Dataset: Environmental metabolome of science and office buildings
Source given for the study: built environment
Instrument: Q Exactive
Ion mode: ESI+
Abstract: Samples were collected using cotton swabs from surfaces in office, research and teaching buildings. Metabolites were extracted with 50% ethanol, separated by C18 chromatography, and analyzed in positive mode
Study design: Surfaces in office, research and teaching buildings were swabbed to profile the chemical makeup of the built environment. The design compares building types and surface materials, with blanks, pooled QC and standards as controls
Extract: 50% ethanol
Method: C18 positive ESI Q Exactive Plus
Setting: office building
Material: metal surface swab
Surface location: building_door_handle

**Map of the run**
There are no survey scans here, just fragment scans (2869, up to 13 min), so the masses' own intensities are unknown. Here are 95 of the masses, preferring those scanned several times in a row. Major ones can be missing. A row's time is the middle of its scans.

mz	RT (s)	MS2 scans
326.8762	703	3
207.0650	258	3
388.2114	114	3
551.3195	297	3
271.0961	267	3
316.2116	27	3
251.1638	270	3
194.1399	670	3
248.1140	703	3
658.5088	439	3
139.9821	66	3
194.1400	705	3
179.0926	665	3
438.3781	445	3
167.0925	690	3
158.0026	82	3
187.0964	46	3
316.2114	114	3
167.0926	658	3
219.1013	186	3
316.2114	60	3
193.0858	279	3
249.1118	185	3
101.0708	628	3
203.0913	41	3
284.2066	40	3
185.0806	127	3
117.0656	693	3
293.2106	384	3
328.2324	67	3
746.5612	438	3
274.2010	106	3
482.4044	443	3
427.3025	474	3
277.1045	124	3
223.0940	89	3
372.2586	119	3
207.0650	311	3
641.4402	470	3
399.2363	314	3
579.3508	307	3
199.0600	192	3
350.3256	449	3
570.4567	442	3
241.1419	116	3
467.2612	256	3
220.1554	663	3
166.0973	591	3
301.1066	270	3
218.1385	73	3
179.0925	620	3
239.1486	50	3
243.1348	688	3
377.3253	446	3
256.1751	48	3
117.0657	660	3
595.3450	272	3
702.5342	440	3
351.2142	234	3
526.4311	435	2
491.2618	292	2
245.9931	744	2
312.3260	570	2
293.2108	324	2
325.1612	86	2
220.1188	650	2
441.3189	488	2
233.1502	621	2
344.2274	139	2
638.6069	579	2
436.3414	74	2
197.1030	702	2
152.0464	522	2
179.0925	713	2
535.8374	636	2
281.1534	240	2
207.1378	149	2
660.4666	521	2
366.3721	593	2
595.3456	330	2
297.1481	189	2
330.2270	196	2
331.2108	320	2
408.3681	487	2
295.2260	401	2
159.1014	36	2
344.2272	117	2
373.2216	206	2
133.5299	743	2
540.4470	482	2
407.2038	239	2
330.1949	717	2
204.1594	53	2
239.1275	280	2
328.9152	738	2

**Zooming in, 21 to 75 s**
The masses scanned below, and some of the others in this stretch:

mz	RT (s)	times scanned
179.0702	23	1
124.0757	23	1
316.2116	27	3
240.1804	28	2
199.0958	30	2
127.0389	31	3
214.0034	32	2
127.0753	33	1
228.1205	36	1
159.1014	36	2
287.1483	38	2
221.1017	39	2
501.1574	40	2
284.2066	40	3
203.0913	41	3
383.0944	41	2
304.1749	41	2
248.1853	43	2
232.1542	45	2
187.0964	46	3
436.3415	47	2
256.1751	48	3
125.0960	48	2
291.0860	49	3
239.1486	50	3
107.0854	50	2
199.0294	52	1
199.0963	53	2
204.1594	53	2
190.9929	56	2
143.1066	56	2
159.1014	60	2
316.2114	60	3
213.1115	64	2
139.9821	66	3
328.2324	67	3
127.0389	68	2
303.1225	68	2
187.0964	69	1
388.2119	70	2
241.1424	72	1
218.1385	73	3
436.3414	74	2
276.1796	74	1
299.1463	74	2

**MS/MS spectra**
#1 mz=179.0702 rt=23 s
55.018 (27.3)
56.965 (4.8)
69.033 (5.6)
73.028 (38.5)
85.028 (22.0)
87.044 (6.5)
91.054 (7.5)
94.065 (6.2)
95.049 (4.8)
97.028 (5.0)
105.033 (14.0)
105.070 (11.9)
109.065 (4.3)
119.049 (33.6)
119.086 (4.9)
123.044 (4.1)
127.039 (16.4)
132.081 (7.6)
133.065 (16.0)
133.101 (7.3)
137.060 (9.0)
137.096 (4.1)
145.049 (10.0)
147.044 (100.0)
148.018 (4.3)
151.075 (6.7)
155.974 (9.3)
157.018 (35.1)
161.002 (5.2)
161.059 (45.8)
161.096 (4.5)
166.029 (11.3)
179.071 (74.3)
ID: Precursor ion composition C10H11O3+; no structure assigned.
Assigned peaks:
55.018: C3H3O+
69.033: C4H5O+
73.028: C3H5O2+
85.028: C4H5O2+
87.044: C4H7O2+
91.054: C7H7+
95.049: C6H7O+
97.028: C5H5O2+
105.033: C7H5O+
105.070: C8H9+
109.065: C7H9O+
119.049: C8H7O+
123.044: C7H7O2+
127.039: C6H7O3+
133.065: C9H9O+
137.060: C8H9O2+
147.044: C9H7O2+
151.075: C9H11O2+
161.059: C10H9O2+
179.071: C10H11O3+ precursor

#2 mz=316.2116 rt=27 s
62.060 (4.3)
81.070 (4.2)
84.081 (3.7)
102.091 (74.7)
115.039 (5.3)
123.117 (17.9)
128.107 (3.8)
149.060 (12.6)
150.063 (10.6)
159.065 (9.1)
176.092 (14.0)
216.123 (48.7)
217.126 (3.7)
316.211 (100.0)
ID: Likely formula C16H29NO5 ([M+H]+, ion C16H30NO5+). Confidence 0.98.
Chance of each structure for C16H29NO5 [M+H]+:
49% COC(=O)CCC(=O)OCCN1C(C)(C)CC(O)CC1(C)C
6% C=C(CC(=O)OC)OOCCN1C(C)(C)CC(O)CC1(C)C
3% COC(=O)CCC(=O)OCCN1C(C)(C)CCC(O)C1(C)C
42% not listed
Assigned peaks:
62.060: C2H8NO+
81.070: C6H9+
84.081: C5H10N+
102.091: C5H12NO+
115.039: C5H7O3+
123.117: C9H15+
128.107: C7H14NO+
149.060: C9H9O2+
159.065: C7H11O4+
176.092: C7H14NO4+
216.123: C10H18NO4+
316.211: C16H30NO5+ precursor

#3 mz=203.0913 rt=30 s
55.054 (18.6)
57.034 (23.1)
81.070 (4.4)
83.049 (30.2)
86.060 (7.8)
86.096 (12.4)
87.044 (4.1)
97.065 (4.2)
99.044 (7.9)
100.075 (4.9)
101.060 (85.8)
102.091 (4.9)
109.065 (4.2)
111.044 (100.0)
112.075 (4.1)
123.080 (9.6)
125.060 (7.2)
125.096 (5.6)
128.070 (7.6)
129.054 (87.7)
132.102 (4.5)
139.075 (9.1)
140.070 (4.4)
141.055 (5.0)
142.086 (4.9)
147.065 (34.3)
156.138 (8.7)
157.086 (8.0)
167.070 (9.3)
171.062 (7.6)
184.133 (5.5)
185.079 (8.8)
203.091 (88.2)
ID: Precursor ion composition C9H15O5+; no structure assigned.
Assigned peaks:
55.054: C4H7+
57.034: C3H5O+
81.070: C6H9+
83.049: C5H7O+
87.044: C4H7O2+
97.065: C6H9O+
99.044: C5H7O2+
101.060: C5H9O2+
109.065: C7H9O+
111.044: C6H7O2+
123.080: C8H11O+
125.060: C7H9O2+
125.096: C8H13O+
129.054: C6H9O3+
139.075: C8H11O2+
141.055: C7H9O3+
147.065: C6H11O4+
157.086: C8H13O3+
167.070: C9H11O3+
203.091: C9H15O5+ precursor

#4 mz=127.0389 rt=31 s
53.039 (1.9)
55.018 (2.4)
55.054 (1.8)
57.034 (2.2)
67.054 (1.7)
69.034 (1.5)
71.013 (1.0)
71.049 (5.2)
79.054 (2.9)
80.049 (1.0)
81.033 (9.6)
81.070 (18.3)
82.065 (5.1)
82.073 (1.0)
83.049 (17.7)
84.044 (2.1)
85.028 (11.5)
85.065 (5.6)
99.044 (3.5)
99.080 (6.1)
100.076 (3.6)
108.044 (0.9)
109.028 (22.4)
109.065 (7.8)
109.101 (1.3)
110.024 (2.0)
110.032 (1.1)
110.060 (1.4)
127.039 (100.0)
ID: Ion formula C6H7O3+; adduct and structure open. Confidence 1.00.
Assigned peaks:
53.039: C4H5+
55.018: C3H3O+
55.054: C4H7+
57.034: C3H5O+
69.034: C4H5O+
71.013: C3H3O2+
71.049: C4H7O+
81.033: C5H5O+
83.049: C5H7O+
85.028: C4H5O2+
99.044: C5H7O2+
109.028: C6H5O2+
127.039: C6H7O3+ precursor

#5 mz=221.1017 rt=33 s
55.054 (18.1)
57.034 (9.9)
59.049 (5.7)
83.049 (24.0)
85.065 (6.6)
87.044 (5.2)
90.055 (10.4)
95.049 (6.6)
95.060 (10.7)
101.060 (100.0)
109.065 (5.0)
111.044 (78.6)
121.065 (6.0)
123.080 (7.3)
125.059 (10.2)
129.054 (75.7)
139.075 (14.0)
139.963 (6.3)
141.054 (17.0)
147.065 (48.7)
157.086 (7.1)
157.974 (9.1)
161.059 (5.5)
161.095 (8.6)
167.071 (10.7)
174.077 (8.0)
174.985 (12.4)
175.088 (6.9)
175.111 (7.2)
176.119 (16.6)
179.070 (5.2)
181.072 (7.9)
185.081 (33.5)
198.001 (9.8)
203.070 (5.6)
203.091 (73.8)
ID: Ion formula C9H17O6+; adduct and structure open. Confidence 1.00.
Assigned peaks:
55.054: C4H7+
57.034: C3H5O+
59.049: C3H7O+
83.049: C5H7O+
85.065: C5H9O+
87.044: C4H7O2+
95.049: C6H7O+
101.060: C5H9O2+
109.065: C7H9O+
111.044: C6H7O2+
121.065: C8H9O+
123.080: C8H11O+
125.059: C7H9O2+
129.054: C6H9O3+
139.075: C8H11O2+
141.054: C7H9O3+
147.065: C6H11O4+
157.086: C8H13O3+
167.071: C9H11O3+
185.081: C9H13O4+
203.091: C9H15O5+

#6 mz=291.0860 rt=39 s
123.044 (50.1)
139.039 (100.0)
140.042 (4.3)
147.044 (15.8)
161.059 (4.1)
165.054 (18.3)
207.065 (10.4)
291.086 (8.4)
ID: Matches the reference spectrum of epicatechin. Formula C15H14O6, ion [M+H]+, structure Oc1cc(O)c2c(c1)OC(c1ccc(O)c(O)c1)C(O)C2. The spectrum does not separate it from 3`,4,4`,5,7-Pentahydroxyflavan (Oc1cc(O)c2c(c1)OC(c1ccc(O)c(O)c1)CC2O). Belongs to Phenylpropanoids and polyketides / Flavonoids.
Assigned peaks:
123.044: C7H7O2+
139.039: C7H7O3+
147.044: C9H7O2+
161.059: C10H9O2+
165.054: C9H9O3+
207.065: C11H11O4+
291.086: C15H15O6+ precursor

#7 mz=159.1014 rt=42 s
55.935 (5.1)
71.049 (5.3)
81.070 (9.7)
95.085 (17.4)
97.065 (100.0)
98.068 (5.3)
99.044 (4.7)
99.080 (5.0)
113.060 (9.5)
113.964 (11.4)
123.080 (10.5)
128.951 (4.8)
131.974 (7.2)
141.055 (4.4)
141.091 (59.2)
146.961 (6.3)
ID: Likely formula C8H14O3 ([M+H]+, ion C8H15O3+). Confidence 0.92.
Assigned peaks:
71.049: C4H7O+
81.070: C6H9+
95.085: C7H11+
97.065: C6H9O+
99.044: C5H7O2+
99.080: C6H11O+
113.060: C6H9O2+
123.080: C8H11O+
141.091: C8H13O2+

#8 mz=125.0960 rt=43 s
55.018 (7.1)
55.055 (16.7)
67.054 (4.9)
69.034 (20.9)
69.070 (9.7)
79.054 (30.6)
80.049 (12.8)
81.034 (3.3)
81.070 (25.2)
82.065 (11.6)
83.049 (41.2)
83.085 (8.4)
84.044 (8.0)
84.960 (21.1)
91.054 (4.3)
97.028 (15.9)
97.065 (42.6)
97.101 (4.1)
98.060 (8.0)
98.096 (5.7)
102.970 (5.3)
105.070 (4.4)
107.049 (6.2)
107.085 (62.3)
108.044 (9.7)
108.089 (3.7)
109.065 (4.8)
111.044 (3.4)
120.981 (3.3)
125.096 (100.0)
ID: Ion formula C8H13O+; adduct and structure open. Confidence 1.00.
Assigned peaks:
55.018: C3H3O+
55.055: C4H7+
67.054: C5H7+
69.034: C4H5O+
69.070: C5H9+
79.054: C6H7+
81.034: C5H5O+
81.070: C6H9+
83.049: C5H7O+
83.085: C6H11+
91.054: C7H7+
97.065: C6H9O+
97.101: C7H13+
107.085: C8H11+
109.065: C7H9O+
125.096: C8H13O+ precursor

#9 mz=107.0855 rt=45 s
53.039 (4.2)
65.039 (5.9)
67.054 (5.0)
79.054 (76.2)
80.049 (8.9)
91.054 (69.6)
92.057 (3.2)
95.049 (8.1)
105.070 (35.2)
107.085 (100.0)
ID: Ion formula C8H11+; adduct and structure open. May be an in-source fragment. Confidence 1.00.
Assigned peaks:
53.039: C4H5+
65.039: C5H5+
67.054: C5H7+
79.054: C6H7+
91.054: C7H7+
107.085: C8H11+ precursor

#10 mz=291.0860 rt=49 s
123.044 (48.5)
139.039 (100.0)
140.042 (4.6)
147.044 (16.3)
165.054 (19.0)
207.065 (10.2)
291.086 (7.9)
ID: [M+H]+ of epicatechin (C15H14O6); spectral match. Oc1cc(O)c2c(c1)OC(c1ccc(O)c(O)c1)C(O)C2 Could also be 3`,4,4`,5,7-Pentahydroxyflavan (Oc1cc(O)c2c(c1)OC(c1ccc(O)c(O)c1)CC2O). (Flavonoids).
Assigned peaks:
123.044: C7H7O2+
139.039: C7H7O3+
147.044: C9H7O2+
165.054: C9H9O3+
207.065: C11H11O4+
291.086: C15H15O6+ precursor

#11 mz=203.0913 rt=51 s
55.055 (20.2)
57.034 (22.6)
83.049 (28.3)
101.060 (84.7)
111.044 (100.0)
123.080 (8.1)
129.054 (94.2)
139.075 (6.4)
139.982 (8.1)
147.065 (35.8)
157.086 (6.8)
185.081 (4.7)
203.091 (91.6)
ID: Likely formula C9H14O5 ([M+H]+, ion C9H15O5+). Confidence 0.71.
Chance of each structure:
9% 6-(2,3-dihydroxypropoxy)-6-oxohexanoic acid, O=C(O)CCCCC(=O)OCC(O)CO as [M+H-H2O]+
3% 6-(oxiran-2-ylmethoxy)-6-oxohexanoic acid, O=C(O)CCCCC(=O)OCC1CO1 as [M+H]+
3% O=C1CCCCC(=O)OCC(O)CO1 as [M+H]+ (in silico)
85% not listed
Assigned peaks:
55.055: C4H7+
57.034: C3H5O+
83.049: C5H7O+
101.060: C5H9O2+
111.044: C6H7O2+
123.080: C8H11O+
129.054: C6H9O3+
139.075: C8H11O2+
147.065: C6H11O4+
157.086: C8H13O3+
185.081: C9H13O4+
203.091: C9H15O5+ precursor

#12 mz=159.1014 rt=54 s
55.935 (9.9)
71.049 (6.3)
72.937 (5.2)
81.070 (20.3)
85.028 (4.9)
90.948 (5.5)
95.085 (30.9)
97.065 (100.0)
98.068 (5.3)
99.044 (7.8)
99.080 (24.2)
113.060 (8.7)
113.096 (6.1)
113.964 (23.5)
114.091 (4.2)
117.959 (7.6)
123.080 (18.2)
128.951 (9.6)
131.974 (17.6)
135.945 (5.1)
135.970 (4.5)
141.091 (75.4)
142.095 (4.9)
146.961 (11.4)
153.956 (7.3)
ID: Likely formula C8H14O3 ([M+H]+, ion C8H15O3+). Confidence 0.91.
Assigned peaks:
71.049: C4H7O+
81.070: C6H9+
85.028: C4H5O2+
95.085: C7H11+
97.065: C6H9O+
99.044: C5H7O2+
99.080: C6H11O+
113.060: C6H9O2+
113.096: C7H13O+
123.080: C8H11O+
141.091: C8H13O2+

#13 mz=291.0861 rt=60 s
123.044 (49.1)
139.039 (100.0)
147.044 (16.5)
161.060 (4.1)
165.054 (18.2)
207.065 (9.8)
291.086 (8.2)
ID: epicatechin, C15H14O6, [M+H]+, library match (level 2). SMILES c1(O)cc(C2Oc3cc(O)cc(O)c3CC2O)ccc1O Could also be 3`,4,4`,5,7-Pentahydroxyflavan (Oc1cc(O)c2c(c1)OC(c1ccc(O)c(O)c1)CC2O). (Phenylpropanoids and polyketides > Flavonoids).
Assigned peaks:
123.044: C7H7O2+
139.039: C7H7O3+
147.044: C9H7O2+
161.060: C10H9O2+
165.054: C9H9O3+
207.065: C11H11O4+
291.086: C15H15O6+ precursor

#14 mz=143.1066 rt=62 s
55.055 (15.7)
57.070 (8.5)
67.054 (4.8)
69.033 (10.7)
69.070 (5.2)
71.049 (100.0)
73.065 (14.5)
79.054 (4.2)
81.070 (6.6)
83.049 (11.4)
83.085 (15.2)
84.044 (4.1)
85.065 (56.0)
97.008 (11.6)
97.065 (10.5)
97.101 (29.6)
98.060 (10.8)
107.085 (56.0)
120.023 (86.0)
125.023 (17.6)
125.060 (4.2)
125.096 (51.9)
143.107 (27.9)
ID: Ion formula C8H15O2+; adduct and structure open. Confidence 1.00.
Assigned peaks:
55.055: C4H7+
57.070: C4H9+
67.054: C5H7+
69.033: C4H5O+
69.070: C5H9+
71.049: C4H7O+
73.065: C4H9O+
79.054: C6H7+
81.070: C6H9+
83.049: C5H7O+
83.085: C6H11+
85.065: C5H9O+
97.065: C6H9O+
97.101: C7H13+
107.085: C8H11+
125.096: C8H13O+
143.107: C8H15O2+ precursor

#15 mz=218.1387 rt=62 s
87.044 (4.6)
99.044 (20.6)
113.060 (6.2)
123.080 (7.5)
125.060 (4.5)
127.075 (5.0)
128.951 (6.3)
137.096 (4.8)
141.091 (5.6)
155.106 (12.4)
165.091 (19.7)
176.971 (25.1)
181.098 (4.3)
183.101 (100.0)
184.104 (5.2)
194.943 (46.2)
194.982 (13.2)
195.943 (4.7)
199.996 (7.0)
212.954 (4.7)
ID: Likely formula C10H16O4 ([M+NH4]+, ion C10H20NO4+). Confidence 0.99.
Assigned peaks:
87.044: C4H7O2+
99.044: C5H7O2+
113.060: C6H9O2+
123.080: C8H11O+
125.060: C7H9O2+
127.075: C7H11O2+
137.096: C9H13O+
141.091: C8H13O2+
155.106: C9H15O2+
165.091: C10H13O2+
183.101: C10H15O3+

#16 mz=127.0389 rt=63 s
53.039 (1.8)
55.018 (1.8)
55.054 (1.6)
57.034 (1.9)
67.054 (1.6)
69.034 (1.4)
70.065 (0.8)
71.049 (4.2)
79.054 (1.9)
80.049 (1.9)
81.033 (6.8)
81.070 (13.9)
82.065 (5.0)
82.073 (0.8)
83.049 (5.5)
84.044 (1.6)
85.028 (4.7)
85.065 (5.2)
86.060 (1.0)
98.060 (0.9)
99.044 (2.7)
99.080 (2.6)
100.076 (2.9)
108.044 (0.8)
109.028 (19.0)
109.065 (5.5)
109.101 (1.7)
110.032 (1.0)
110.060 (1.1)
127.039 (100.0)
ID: Ion formula C6H7O3+; adduct and structure open. Confidence 1.00.
Assigned peaks:
53.039: C4H5+
55.018: C3H3O+
55.054: C4H7+
57.034: C3H5O+
69.034: C4H5O+
71.049: C4H7O+
81.033: C5H5O+
83.049: C5H7O+
85.028: C4H5O2+
99.044: C5H7O2+
109.028: C6H5O2+
127.039: C6H7O3+ precursor

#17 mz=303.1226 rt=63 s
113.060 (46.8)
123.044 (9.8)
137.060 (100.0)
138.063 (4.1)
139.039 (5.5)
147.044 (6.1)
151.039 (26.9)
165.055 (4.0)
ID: Likely formula C17H18O5 ([M+H]+, ion C17H19O5+). Confidence 0.95.
Assigned peaks:
113.060: C6H9O2+
123.044: C7H7O2+
137.060: C8H9O2+
139.039: C7H7O3+
147.044: C9H7O2+
151.039: C8H7O3+
165.055: C9H9O3+

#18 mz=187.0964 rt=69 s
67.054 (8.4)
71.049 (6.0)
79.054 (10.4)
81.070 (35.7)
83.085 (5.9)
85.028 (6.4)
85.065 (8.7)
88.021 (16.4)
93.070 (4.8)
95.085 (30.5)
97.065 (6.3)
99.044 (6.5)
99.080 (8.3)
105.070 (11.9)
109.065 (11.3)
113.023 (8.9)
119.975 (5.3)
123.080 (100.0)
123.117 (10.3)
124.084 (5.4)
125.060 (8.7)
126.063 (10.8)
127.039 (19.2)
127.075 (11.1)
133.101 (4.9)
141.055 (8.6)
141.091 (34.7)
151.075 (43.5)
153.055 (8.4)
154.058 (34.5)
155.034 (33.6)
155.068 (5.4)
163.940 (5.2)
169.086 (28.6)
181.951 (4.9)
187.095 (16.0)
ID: Ion formula C9H15O4+; adduct and structure open. Confidence 1.00.
Assigned peaks:
67.054: C5H7+
71.049: C4H7O+
79.054: C6H7+
81.070: C6H9+
83.085: C6H11+
85.028: C4H5O2+
85.065: C5H9O+
93.070: C7H9+
95.085: C7H11+
97.065: C6H9O+
99.044: C5H7O2+
99.080: C6H11O+
105.070: C8H9+
109.065: C7H9O+
113.023: C5H5O3+
123.080: C8H11O+
125.060: C7H9O2+
127.039: C6H7O3+
127.075: C7H11O2+
141.055: C7H9O3+
141.091: C8H13O2+
151.075: C9H11O2+
153.055: C8H9O3+
169.086: C9H13O3+
187.095: C9H15O4+ precursor

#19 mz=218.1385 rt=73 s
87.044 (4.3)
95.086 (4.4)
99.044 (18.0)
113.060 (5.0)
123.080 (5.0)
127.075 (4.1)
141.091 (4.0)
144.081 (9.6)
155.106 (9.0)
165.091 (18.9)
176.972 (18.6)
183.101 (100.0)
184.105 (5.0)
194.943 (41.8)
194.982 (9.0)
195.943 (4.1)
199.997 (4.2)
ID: Likely formula C10H16O4 ([M+NH4]+, ion C10H20NO4+). Confidence 0.99.
Assigned peaks:
87.044: C4H7O2+
95.086: C7H11+
99.044: C5H7O2+
113.060: C6H9O2+
123.080: C8H11O+
127.075: C7H11O2+
141.091: C8H13O2+
155.106: C9H15O2+
165.091: C10H13O2+
183.101: C10H15O3+

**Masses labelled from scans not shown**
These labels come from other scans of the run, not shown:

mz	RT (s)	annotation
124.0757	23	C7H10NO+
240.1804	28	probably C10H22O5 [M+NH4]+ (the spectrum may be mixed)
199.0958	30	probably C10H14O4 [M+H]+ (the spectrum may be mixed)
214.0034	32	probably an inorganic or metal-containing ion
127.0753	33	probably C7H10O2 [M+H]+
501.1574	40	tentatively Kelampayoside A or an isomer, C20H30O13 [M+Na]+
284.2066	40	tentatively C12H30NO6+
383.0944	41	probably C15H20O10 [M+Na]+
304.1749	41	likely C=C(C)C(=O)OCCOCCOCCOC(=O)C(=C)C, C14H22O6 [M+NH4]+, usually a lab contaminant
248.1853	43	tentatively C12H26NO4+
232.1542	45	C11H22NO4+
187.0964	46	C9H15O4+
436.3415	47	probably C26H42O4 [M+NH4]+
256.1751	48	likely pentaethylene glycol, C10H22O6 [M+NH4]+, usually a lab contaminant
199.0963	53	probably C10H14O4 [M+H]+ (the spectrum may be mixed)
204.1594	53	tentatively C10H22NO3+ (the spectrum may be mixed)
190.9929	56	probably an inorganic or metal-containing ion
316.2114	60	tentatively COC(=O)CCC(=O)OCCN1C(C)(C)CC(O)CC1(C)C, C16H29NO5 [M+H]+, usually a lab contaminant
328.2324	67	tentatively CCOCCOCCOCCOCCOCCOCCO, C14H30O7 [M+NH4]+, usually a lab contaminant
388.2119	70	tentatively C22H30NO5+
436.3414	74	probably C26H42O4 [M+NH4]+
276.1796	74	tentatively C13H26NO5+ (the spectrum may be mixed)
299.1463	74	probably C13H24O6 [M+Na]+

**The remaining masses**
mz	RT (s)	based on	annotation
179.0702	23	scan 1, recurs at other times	C10H11O3+ (perhaps background, or a peak's tail)
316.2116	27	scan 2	probably C16H29NO5 [M+H]+
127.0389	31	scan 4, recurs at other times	C6H7O3+ (perhaps background, or a peak's tail)
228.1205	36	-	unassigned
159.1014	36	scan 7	probably C8H14O3 [M+H]+
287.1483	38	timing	probably [M+H]+ of the molecule that gives 304.1749 (likely C=C(C)C(=O)OCCOCCOCCOC(=O)C(=C)C), usually a lab contaminant
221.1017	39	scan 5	C9H17O6+
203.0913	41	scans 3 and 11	probably C9H14O5 [M+H]+
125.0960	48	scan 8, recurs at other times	C8H13O+ (perhaps background, or a peak's tail)
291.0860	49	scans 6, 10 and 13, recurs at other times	putatively epicatechin or an isomer, C15H14O6 [M+H]+ (perhaps background, or a peak's tail)
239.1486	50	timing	probably [M+H]+ of the molecule that gives 256.1751 (likely pentaethylene glycol), usually a lab contaminant
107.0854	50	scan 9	C8H11+
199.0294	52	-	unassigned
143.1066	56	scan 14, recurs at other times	C8H15O2+ (perhaps background, or a peak's tail)
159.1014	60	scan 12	probably C8H14O3 [M+H]+
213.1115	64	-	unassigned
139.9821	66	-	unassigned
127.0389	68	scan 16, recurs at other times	C6H7O3+ (perhaps background, or a peak's tail)
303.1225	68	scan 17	probably C17H18O5 [M+H]+
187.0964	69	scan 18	C9H15O4+
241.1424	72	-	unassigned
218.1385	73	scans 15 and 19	probably C10H16O4 [M+NH4]+

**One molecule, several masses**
- At 41 s, 2 masses probably come from one molecule, likely C=C(C)C(=O)OCCOCCOCCOC(=O)C(=C)C (C14H22O6), usually a lab contaminant: 304.1749 [M+NH4]+ and 287.1483 [M+H]+.
- At 48 s, 2 masses probably come from one molecule, likely pentaethylene glycol (C10H22O6), usually a lab contaminant: 256.1751 [M+NH4]+ and 239.1486 [M+H]+.